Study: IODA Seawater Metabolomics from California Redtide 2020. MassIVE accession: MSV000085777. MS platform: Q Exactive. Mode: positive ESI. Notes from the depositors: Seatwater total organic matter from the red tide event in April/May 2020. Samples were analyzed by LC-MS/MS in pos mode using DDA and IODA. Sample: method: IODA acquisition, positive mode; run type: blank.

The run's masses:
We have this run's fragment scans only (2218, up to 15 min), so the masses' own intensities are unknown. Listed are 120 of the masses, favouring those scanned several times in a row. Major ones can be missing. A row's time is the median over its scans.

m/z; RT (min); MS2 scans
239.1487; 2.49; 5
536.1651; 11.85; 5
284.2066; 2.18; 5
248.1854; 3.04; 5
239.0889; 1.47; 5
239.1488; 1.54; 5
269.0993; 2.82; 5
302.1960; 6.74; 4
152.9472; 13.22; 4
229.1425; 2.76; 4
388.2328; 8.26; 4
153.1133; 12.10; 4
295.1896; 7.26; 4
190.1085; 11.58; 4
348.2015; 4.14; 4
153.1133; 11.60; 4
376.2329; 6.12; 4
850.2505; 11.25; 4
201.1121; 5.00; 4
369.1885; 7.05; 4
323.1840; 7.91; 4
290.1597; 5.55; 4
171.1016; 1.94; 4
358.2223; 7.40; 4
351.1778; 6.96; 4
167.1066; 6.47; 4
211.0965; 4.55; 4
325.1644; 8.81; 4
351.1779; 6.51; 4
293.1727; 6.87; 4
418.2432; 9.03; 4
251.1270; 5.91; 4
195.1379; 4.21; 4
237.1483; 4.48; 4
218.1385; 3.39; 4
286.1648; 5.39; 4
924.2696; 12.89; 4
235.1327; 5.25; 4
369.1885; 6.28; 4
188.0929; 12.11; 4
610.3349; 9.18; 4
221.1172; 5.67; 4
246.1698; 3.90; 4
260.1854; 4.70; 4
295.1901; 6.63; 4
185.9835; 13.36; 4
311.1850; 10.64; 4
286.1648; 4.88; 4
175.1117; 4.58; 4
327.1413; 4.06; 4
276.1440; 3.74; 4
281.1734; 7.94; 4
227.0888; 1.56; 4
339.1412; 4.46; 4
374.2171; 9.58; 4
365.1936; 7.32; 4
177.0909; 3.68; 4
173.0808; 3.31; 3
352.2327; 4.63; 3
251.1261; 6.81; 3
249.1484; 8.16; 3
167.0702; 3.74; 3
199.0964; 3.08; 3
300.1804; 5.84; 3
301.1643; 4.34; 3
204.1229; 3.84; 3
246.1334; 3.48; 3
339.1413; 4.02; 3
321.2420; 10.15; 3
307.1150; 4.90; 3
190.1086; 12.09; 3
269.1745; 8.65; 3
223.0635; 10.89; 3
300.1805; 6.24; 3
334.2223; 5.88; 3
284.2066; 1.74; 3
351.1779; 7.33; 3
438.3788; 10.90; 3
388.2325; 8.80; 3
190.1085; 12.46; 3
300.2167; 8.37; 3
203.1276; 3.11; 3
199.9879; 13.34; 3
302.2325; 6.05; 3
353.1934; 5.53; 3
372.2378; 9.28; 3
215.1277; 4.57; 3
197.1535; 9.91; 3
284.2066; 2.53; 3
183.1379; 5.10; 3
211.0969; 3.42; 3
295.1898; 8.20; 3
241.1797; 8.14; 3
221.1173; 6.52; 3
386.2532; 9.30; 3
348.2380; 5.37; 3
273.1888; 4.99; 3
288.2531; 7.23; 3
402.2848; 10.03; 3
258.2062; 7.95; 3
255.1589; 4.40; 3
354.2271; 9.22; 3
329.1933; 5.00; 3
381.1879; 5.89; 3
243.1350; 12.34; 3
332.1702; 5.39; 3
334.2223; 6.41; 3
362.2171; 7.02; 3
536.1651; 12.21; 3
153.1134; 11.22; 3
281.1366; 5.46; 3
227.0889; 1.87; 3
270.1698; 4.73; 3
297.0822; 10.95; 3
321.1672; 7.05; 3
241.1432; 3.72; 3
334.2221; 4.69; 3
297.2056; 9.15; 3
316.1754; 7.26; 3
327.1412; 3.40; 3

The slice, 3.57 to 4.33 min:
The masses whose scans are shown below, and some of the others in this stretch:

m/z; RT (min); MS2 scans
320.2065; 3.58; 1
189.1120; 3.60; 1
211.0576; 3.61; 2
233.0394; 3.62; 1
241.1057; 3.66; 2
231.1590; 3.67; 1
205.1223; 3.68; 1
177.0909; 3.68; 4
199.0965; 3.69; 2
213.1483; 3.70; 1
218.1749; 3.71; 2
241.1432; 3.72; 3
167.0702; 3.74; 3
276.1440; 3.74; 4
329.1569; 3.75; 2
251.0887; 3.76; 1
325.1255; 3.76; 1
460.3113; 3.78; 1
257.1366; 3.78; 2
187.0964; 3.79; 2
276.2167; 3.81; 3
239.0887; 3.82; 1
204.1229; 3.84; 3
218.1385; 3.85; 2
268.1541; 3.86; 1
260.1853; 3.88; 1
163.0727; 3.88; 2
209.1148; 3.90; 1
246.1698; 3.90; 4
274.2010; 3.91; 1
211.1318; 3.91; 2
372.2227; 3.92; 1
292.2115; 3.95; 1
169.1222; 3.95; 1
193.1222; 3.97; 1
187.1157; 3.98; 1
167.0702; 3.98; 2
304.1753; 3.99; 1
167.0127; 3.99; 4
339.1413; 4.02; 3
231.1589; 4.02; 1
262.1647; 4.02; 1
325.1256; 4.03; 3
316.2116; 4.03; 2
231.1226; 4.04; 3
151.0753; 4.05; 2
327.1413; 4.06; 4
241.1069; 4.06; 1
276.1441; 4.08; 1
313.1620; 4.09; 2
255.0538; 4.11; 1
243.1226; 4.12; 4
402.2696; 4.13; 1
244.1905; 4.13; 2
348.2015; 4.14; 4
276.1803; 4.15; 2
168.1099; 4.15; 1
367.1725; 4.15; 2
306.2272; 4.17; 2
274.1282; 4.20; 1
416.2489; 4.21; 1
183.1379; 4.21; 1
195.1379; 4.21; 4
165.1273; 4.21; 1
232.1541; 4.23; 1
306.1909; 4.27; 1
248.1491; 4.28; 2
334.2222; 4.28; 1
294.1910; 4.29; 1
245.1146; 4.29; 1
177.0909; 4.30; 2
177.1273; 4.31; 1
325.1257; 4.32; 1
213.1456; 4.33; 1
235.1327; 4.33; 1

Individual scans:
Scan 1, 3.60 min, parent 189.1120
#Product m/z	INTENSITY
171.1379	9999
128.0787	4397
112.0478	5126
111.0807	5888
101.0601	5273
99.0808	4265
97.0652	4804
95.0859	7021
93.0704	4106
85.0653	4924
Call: Ion formula C9H17O4+; adduct and structure open.
Assigned peaks: m/z 85.0653 C5H9O+ | m/z 93.0704 C7H9+ | m/z 95.0859 C7H11+ | m/z 97.0652 C6H9O+ | m/z 99.0808 C6H11O+ | m/z 101.0601 C5H9O2+ | m/z 111.0807 C7H11O+

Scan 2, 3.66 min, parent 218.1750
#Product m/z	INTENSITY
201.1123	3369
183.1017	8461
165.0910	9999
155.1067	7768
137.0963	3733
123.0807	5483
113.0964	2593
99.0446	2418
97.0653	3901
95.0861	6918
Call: Likely formula C11H20O3 ([M+NH4]+, ion C11H24NO3+).
Assigned peaks: m/z 95.0861 C7H11+ | m/z 97.0653 C6H9O+ | m/z 99.0446 C5H7O2+ | m/z 113.0964 C7H13O+ | m/z 155.1067 C9H15O2+

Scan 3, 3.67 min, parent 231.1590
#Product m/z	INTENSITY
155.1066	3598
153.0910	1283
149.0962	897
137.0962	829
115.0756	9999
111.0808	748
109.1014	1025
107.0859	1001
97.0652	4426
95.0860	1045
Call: Likely formula C12H22O4 ([M+H]+, ion C12H23O4+).
Assigned peaks: m/z 95.0860 C7H11+ | m/z 97.0652 C6H9O+ | m/z 107.0859 C8H11+ | m/z 109.1014 C8H13+ | m/z 111.0808 C7H11O+ | m/z 115.0756 C6H11O2+ | m/z 149.0962 C10H13O+ | m/z 153.0910 C9H13O2+ | m/z 155.1066 C9H15O2+

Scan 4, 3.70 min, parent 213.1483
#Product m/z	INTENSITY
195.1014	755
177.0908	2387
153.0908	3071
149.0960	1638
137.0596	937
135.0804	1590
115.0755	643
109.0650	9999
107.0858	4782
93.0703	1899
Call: Comes out with scan 3, and the two masses fit one molecule, C12H22O4, as [M+H]+ there and [M+H-H2O]+ here. The ion is then C12H21O3+.
Assigned peaks: m/z 93.0703 C7H9+ | m/z 107.0858 C8H11+ | m/z 109.0650 C7H9O+ | m/z 115.0755 C6H11O2+ | m/z 135.0804 C9H11O+ | m/z 149.0960 C10H13O+ | m/z 153.0908 C9H13O2+

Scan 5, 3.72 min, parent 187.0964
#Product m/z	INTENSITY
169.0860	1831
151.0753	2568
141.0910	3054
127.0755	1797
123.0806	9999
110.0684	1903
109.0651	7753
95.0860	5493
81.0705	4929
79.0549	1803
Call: Ion formula C9H15O4+; adduct and structure open.
Assigned peaks: m/z 79.0549 C6H7+ | m/z 81.0705 C6H9+ | m/z 95.0860 C7H11+ | m/z 109.0651 C7H9O+ | m/z 127.0755 C7H11O2+ | m/z 141.0910 C8H13O2+ | m/z 151.0753 C9H11O2+ | m/z 169.0860 C9H13O3+

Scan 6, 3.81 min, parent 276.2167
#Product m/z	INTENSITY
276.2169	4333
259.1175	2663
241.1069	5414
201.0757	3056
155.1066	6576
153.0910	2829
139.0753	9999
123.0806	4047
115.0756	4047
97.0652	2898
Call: Tentative composition C14H30NO4+. Some main peaks are unassigned, so the spectrum may be mixed.

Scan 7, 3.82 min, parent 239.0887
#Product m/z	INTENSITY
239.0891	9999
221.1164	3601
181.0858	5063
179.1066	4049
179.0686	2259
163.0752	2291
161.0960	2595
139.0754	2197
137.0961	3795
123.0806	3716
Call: Tentative composition C10H16NaO5+. A better scan would help confirm this.
Assigned peaks: m/z 163.0752 C10H11O2+ | m/z 179.0686 C8H12NaO3+ | m/z 181.0858 C10H13O3+ | m/z 239.0891 C10H16NaO5+ (precursor)

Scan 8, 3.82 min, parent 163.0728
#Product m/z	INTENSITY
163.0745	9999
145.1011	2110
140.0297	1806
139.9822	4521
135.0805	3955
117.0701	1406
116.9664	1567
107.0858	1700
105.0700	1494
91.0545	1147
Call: By mass alone: 107.0858 C8H11+, 91.0545 C7H7+. Possible markers: 91.0545 (benzyl or tropylium).

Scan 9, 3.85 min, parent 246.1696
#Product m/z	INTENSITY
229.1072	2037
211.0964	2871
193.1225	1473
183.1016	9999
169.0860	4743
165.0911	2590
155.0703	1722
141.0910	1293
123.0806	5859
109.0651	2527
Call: Likely formula C12H20O4 ([M+NH4]+, ion C12H24NO4+).
Assigned peaks: m/z 109.0651 C7H9O+ | m/z 141.0910 C8H13O2+ | m/z 165.0911 C10H13O2+ | m/z 169.0860 C9H13O3+ | m/z 183.1016 C10H15O3+ | m/z 193.1225 C12H17O2+

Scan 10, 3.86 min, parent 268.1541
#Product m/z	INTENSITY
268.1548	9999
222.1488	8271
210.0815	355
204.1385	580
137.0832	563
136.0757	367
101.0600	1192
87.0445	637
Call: Likely formula C14H21NO4 ([M+H]+, ion C14H22NO4+).
Assigned peaks: m/z 87.0445 C4H7O2+ | m/z 101.0600 C5H9O2+ | m/z 136.0757 C8H10NO+ | m/z 204.1385 C13H18NO+ | m/z 222.1488 C13H20NO2+ | m/z 268.1548 C14H22NO4+ (precursor)

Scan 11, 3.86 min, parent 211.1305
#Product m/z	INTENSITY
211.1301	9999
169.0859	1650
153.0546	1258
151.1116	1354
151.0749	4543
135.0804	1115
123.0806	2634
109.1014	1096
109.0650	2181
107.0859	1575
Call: Tentative composition C10H20NaO3+. The call may need more than this one scan.
Assigned peaks: m/z 107.0859 C8H11+ | m/z 109.0650 C7H9O+ | m/z 109.1014 C8H13+ | m/z 151.1116 C10H15O+ | m/z 211.1301 C10H20NaO3+ (precursor)

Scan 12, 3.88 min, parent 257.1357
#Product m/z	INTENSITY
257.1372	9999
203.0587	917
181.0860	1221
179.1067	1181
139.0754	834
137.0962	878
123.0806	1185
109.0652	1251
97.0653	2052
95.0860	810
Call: By mass alone: 95.0860 C7H11+. Ranked ion formulas (unconfirmed): C11H22NaO5+, score 0.30.

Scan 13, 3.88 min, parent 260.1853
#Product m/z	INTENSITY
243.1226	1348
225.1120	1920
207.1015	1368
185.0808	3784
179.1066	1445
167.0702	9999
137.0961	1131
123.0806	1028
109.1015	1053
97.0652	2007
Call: Likely formula C13H22O4 ([M+NH4]+, ion C13H26NO4+). Some main peaks are unassigned, so the spectrum may be mixed.

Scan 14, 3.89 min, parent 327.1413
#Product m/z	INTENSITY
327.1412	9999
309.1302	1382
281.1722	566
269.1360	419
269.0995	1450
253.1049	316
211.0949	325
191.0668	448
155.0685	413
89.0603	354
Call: Likely formula C14H24O7 ([M+Na]+, ion C14H24NaO7+).
Assigned peaks: m/z 89.0603 C4H9O2+ | m/z 155.0685 C6H12NaO3+ | m/z 211.0949 C9H16NaO4+ | m/z 253.1049 C11H18NaO5+ | m/z 269.0995 C11H18NaO6+ | m/z 269.1360 C12H22NaO5+ | m/z 327.1412 C14H24NaO7+ (precursor)

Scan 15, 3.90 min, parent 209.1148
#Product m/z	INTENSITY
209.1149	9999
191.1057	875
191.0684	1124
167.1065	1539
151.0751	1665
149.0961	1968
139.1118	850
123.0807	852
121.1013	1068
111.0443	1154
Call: Tentative composition C10H18NaO3+.
Assigned peaks: m/z 111.0443 C6H7O2+ | m/z 139.1118 C9H15O+ | m/z 149.0961 C10H13O+ | m/z 167.1065 C10H15O2+ | m/z 191.1057 C10H16NaO2+ | m/z 209.1149 C10H18NaO3+ (precursor)

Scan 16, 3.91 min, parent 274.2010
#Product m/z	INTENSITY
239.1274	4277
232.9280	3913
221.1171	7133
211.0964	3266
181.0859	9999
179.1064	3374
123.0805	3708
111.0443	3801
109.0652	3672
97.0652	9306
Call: Likely formula C14H24O4 ([M+NH4]+, ion C14H28NO4+).

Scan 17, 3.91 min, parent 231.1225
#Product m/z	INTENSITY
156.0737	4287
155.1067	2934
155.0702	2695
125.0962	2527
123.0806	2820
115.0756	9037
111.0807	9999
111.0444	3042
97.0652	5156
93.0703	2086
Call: Likely formula C11H18O5 ([M+H]+, ion C11H19O5+).
Assigned peaks: m/z 93.0703 C7H9+ | m/z 97.0652 C6H9O+ | m/z 111.0444 C6H7O2+ | m/z 111.0807 C7H11O+ | m/z 115.0756 C6H11O2+ | m/z 125.0962 C8H13O+ | m/z 155.0702 C8H11O3+ | m/z 155.1067 C9H15O2+

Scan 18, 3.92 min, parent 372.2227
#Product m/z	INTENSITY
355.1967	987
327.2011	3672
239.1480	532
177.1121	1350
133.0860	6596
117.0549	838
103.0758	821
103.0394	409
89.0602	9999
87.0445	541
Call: Likely formula C15H30O9 ([M+NH4]+, ion C15H34NO9+).
Ranked candidates for C15H30O9 [M+NH4]+: 0.43 O=C(O)CCOCCOCCOCCOCCOCCOCCO | 0.09 COC(=O)COCCOCCOCCOCCOCCOCCO | 0.48 none of these
Assigned peaks: m/z 87.0445 C4H7O2+ | m/z 89.0602 C4H9O2+ | m/z 103.0394 C4H7O3+ | m/z 103.0758 C5H11O2+ | m/z 117.0549 C5H9O3+ | m/z 133.0860 C6H13O3+ | m/z 177.1121 C8H17O4+ | m/z 327.2011 C14H31O8+ | m/z 355.1967 C15H31O9+

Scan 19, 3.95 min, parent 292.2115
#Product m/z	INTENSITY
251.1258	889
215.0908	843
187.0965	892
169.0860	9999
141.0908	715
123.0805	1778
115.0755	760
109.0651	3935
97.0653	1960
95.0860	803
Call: Tentative composition C14H30NO5+. This ion alone may not settle the call. Some main peaks are unassigned, so the spectrum may be mixed.

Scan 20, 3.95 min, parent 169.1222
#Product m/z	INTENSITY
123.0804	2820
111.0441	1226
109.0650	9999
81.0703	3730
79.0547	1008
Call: Ion formula C10H17O2+; adduct and structure open.
Assigned peaks: m/z 79.0547 C6H7+ | m/z 81.0703 C6H9+ | m/z 109.0650 C7H9O+ | m/z 111.0441 C6H7O2+

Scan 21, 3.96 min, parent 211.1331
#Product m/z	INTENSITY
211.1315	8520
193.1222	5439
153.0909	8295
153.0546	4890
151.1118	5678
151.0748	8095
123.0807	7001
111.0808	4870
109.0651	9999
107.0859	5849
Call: Mass differences fit H2O to 193.1222, C2H4O2 to 151.1118. By mass alone: 111.0808 C7H11O+, 109.0651 C7H9O+, 107.0859 C8H11+.

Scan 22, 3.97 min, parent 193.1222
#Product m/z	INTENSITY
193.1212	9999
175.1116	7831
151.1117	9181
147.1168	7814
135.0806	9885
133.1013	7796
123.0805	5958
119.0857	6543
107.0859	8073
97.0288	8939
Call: Appears at about the same time as scan 9, and the two masses fit one molecule, C12H20O4, as [M+NH4]+ there and [M+H-2H2O]+ here. The ion is then C12H17O2+.
Assigned peaks: m/z 97.0288 C5H5O2+ | m/z 107.0859 C8H11+ | m/z 119.0857 C9H11+ | m/z 133.1013 C10H13+ | m/z 135.0806 C9H11O+ | m/z 147.1168 C11H15+ | m/z 151.1117 C10H15O+ | m/z 175.1116 C12H15O+ | m/z 193.1212 C12H17O2+ (precursor)

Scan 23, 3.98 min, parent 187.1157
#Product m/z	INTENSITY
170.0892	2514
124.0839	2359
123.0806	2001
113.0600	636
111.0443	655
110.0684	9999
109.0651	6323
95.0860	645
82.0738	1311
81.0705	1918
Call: Ion formula C9H16NO3+; adduct and structure open. What was isolated is the M+1 isotope of that ion.

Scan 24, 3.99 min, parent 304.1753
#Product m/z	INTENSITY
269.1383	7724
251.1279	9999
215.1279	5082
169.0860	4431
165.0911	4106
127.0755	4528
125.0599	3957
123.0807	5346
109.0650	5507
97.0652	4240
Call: Ion formula C14H26NO6+; adduct and structure open.
Assigned peaks: m/z 97.0652 C6H9O+ | m/z 109.0650 C7H9O+ | m/z 125.0599 C7H9O2+ | m/z 127.0755 C7H11O2+ | m/z 165.0911 C10H13O2+ | m/z 169.0860 C9H13O3+ | m/z 215.1279 C11H19O4+ | m/z 251.1279 C14H19O4+ | m/z 269.1383 C14H21O5+

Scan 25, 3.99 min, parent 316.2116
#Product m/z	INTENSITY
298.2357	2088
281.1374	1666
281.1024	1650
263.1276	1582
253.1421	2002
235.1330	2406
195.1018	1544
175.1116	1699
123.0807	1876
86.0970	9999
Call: Tentative composition C16H30NO5+.
Assigned peaks: m/z 235.1330 C14H19O3+

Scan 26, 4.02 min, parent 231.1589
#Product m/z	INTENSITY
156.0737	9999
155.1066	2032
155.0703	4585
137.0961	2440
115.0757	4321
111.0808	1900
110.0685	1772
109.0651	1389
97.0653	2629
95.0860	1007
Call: Likely formula C12H22O4 ([M+H]+, ion C12H23O4+). Some main peaks are unassigned, so the spectrum may be mixed.

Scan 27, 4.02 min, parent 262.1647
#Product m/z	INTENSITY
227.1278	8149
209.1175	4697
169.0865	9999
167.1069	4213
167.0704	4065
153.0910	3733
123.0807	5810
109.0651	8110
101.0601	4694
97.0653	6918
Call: Likely formula C12H20O5 ([M+NH4]+, ion C12H24NO5+).
Assigned peaks: m/z 97.0653 C6H9O+ | m/z 101.0601 C5H9O2+ | m/z 109.0651 C7H9O+ | m/z 153.0910 C9H13O2+ | m/z 167.0704 C9H11O3+ | m/z 167.1069 C10H15O2+ | m/z 169.0865 C9H13O3+ | m/z 209.1175 C12H17O3+ | m/z 227.1278 C12H19O4+

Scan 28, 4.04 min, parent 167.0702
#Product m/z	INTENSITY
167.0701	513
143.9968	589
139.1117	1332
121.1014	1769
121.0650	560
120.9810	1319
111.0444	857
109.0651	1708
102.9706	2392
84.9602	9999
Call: Likely formula C9H10O3 ([M+H]+, ion C9H11O3+). Some main peaks are unassigned, so the spectrum may be mixed.

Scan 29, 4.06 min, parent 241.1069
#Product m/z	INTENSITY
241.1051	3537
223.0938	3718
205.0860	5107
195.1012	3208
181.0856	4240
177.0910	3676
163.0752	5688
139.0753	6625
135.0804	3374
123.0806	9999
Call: Ion formula C12H17O5+; adduct and structure open.
Assigned peaks: m/z 135.0804 C9H11O+ | m/z 163.0752 C10H11O2+ | m/z 177.0910 C11H13O2+ | m/z 181.0856 C10H13O3+ | m/z 195.1012 C11H15O3+ | m/z 205.0860 C12H13O3+ | m/z 241.1051 C12H17O5+ (precursor)

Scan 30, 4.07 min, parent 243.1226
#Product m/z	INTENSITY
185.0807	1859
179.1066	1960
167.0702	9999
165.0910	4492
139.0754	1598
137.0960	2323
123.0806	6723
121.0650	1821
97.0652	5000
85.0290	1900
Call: Ion formula C12H19O5+; adduct and structure open.
Assigned peaks: m/z 85.0290 C4H5O2+ | m/z 97.0652 C6H9O+ | m/z 121.0650 C8H9O+ | m/z 165.0910 C10H13O2+ | m/z 167.0702 C9H11O3+ | m/z 179.1066 C11H15O2+ | m/z 185.0807 C9H13O4+

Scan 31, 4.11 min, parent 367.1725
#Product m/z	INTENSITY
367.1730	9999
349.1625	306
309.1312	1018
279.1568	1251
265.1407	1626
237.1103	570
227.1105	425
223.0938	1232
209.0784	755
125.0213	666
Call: Likely formula C17H28O7 ([M+Na]+, ion C17H28NaO7+).
Assigned peaks: m/z 125.0213 C4H6NaO3+ | m/z 209.0784 C9H14NaO4+ | m/z 223.0938 C10H16NaO4+ | m/z 237.1103 C11H18NaO4+ | m/z 265.1407 C13H22NaO4+ | m/z 279.1568 C14H24NaO4+ | m/z 309.1312 C14H22NaO6+ | m/z 349.1625 C17H26NaO6+ | m/z 367.1730 C17H28NaO7+ (precursor)

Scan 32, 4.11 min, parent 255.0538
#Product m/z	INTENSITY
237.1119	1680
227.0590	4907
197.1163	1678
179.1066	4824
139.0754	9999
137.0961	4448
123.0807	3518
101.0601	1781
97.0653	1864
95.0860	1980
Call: Mass differences fit CO to 227.0590. By mass alone: 101.0601 C5H9O2+, 97.0653 C6H9O+, 95.0860 C7H11+.

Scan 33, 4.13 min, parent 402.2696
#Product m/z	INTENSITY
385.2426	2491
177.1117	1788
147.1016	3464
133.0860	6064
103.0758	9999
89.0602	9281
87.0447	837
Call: [M+NH4]+ of C17H36O9, probably COCCOCCOCCOCCOCCOCCOCCOCCO.
Ranked candidates for C17H36O9 [M+NH4]+: 0.76 COCCOCCOCCOCCOCCOCCOCCOCCO | 0.24 none of these
Assigned peaks: m/z 87.0447 C4H7O2+ | m/z 89.0602 C4H9O2+ | m/z 103.0758 C5H11O2+ (piece *CCOCCOC) | m/z 133.0860 C6H13O3+ | m/z 147.1016 C7H15O3+ (piece *CCOCCOCCOC) | m/z 177.1117 C8H17O4+ | m/z 385.2426 C17H37O9+

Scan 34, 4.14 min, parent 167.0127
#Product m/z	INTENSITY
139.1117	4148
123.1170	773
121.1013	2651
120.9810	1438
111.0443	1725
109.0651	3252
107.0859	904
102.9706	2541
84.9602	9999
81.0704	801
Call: Likely calcium adduct ion: CaC5H7N2O2+.

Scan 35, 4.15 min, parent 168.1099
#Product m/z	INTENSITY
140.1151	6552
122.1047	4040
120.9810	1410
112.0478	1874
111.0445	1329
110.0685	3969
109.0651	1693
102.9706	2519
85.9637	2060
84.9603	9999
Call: Ion formula C10H15O2+; adduct and structure open. What was isolated is the M+1 isotope of that ion.

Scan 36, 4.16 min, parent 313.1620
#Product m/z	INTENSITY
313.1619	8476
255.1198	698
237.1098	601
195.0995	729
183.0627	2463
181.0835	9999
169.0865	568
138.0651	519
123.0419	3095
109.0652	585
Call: Likely formula C14H26O6 ([M+Na]+, ion C14H26NaO6+).
Assigned peaks: m/z 109.0652 C7H9O+ | m/z 123.0419 C5H8NaO2+ | m/z 169.0865 C9H13O3+ | m/z 181.0835 C8H14NaO3+ | m/z 183.0627 C7H12NaO4+ | m/z 195.0995 C9H16NaO3+ | m/z 237.1098 C11H18NaO4+ | m/z 313.1619 C14H26NaO6+ (precursor)

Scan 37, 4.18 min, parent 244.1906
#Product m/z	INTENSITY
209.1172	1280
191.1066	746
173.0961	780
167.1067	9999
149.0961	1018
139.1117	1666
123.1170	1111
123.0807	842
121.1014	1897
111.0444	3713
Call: Likely formula C13H22O3 ([M+NH4]+, ion C13H26NO3+).
Assigned peaks: m/z 111.0444 C6H7O2+ | m/z 123.1170 C9H15+ | m/z 139.1117 C9H15O+ | m/z 149.0961 C10H13O+ | m/z 167.1067 C10H15O2+

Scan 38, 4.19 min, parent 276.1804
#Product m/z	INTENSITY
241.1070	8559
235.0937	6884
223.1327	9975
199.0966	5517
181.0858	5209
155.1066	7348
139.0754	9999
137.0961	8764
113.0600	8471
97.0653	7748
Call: Likely formula C13H22O5 ([M+NH4]+, ion C13H26NO5+).
Assigned peaks: m/z 97.0653 C6H9O+ | m/z 113.0600 C6H9O2+ | m/z 155.1066 C9H15O2+ | m/z 181.0858 C10H13O3+ | m/z 199.0966 C10H15O4+ | m/z 223.1327 C13H19O3+

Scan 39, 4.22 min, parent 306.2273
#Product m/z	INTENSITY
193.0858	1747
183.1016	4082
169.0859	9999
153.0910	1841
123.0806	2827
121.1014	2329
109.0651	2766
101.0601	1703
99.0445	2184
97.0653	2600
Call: By mass alone: 101.0601 C5H9O2+, 99.0445 C5H7O2+, 97.0653 C6H9O+. Ranked ion formulas (unconfirmed): C15H32NO5+, score 0.13.

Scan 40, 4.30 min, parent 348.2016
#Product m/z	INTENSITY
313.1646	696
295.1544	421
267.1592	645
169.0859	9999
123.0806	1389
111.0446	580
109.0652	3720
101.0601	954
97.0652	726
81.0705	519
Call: Likely formula C16H26O7 ([M+NH4]+, ion C16H30NO7+).
Assigned peaks: m/z 81.0705 C6H9+ | m/z 97.0652 C6H9O+ | m/z 101.0601 C5H9O2+ | m/z 109.0652 C7H9O+ | m/z 111.0446 C6H7O2+ | m/z 169.0859 C9H13O3+ | m/z 267.1592 C15H23O4+ | m/z 295.1544 C16H23O5+ | m/z 313.1646 C16H25O6+

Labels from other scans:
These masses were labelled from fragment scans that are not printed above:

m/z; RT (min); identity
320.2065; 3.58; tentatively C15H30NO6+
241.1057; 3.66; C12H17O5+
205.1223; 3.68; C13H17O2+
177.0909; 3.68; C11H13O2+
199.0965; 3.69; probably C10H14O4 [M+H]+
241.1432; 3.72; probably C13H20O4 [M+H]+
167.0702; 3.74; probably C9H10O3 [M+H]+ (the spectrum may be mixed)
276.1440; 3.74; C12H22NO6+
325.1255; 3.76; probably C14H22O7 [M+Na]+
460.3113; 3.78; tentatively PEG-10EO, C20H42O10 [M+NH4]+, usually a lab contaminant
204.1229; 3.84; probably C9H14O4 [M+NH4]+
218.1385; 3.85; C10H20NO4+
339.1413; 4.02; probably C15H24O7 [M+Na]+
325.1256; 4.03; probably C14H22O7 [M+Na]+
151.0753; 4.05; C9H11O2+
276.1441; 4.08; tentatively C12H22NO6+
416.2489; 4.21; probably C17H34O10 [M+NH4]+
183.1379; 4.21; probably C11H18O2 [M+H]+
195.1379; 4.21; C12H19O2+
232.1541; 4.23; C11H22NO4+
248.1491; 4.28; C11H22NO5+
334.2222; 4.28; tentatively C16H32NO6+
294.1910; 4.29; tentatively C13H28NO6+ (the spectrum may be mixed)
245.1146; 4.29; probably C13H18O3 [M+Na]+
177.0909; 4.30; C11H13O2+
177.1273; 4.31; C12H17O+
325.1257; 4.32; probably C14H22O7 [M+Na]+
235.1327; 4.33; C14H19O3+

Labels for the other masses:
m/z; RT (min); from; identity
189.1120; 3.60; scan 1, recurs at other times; C9H17O4+ (perhaps background, or a peak's tail)
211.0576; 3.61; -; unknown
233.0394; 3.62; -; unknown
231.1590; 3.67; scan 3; probably C12H22O4 [M+H]+
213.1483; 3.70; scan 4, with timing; probably [M+H-H2O]+ of the molecule that gives 231.1590 (C12H22O4)
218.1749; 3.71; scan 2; probably C11H20O3 [M+NH4]+
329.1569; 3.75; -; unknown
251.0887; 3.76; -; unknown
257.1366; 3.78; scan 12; unknown
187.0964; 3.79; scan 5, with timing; probably [M+H]+ of the molecule that gives 204.1229 (C9H14O4)
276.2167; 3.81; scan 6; tentatively C14H30NO4+ (the spectrum may be mixed)
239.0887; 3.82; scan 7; tentatively C10H16NaO5+
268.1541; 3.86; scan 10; probably C14H21NO4 [M+H]+
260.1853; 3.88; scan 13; probably C13H22O4 [M+NH4]+ (the spectrum may be mixed)
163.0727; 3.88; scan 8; unknown
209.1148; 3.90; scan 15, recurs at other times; tentatively C10H18NaO3+ (perhaps background, or a peak's tail)
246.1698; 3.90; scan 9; probably C12H20O4 [M+NH4]+
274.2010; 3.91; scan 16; probably C14H24O4 [M+NH4]+
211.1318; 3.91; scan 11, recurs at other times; tentatively C10H20NaO3+ (perhaps background, or a peak's tail)
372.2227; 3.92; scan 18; probably C15H30O9 [M+NH4]+
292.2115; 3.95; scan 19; tentatively C14H30NO5+ (the spectrum may be mixed)
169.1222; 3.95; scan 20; C10H17O2+
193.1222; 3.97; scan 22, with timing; probably [M+H-2H2O]+ of the molecule that gives 246.1698 (C12H20O4)
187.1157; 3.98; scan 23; perhaps an isotope peak of C9H16NO3+
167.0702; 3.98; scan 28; probably C9H10O3 [M+H]+ (the spectrum may be mixed)
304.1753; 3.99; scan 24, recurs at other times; C14H26NO6+ (perhaps background, or a peak's tail)
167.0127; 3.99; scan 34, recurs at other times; probably a calcium adduct ion (perhaps background, or a peak's tail)
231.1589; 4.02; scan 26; probably C12H22O4 [M+H]+ (the spectrum may be mixed)
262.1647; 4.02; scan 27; probably C12H20O5 [M+NH4]+
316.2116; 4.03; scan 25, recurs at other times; tentatively C16H30NO5+ (perhaps background, or a peak's tail)
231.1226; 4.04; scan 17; probably C11H18O5 [M+H]+
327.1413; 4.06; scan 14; probably C14H24O7 [M+Na]+
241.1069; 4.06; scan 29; C12H17O5+
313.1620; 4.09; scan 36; probably C14H26O6 [M+Na]+
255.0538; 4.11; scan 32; unknown
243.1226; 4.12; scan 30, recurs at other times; C12H19O5+ (perhaps background, or a peak's tail)
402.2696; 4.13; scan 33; likely COCCOCCOCCOCCOCCOCCOCCOCCO, C17H36O9 [M+NH4]+, usually a lab contaminant
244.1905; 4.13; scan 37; probably C13H22O3 [M+NH4]+
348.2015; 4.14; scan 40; probably C16H26O7 [M+NH4]+
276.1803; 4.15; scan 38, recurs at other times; probably C13H22O5 [M+NH4]+ (perhaps background, or a peak's tail)
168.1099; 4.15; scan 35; perhaps an isotope peak of C10H15O2+
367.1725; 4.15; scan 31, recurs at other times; probably C17H28O7 [M+Na]+ (perhaps background, or a peak's tail)
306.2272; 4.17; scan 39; unknown
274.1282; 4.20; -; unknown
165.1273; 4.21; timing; probably [M+H-H2O]+ of the molecule that gives 183.1379 (C11H18O2)
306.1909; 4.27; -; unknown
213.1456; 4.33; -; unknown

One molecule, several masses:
- At 3.67 min, 2 masses probably come from one molecule, C12H22O4: 231.1590 [M+H]+ and 213.1483 [M+H-H2O]+.
- At 3.84 min, 2 masses probably come from one molecule, C9H14O4: 204.1229 [M+NH4]+ and 187.0964 [M+H]+.
- At 3.90 min, 2 masses probably come from one molecule, C12H20O4: 246.1698 [M+NH4]+ and 193.1222 [M+H-2H2O]+.
- At 4.21 min, 2 masses probably come from one molecule, C11H18O2: 183.1379 [M+H]+ and 165.1273 [M+H-H2O]+.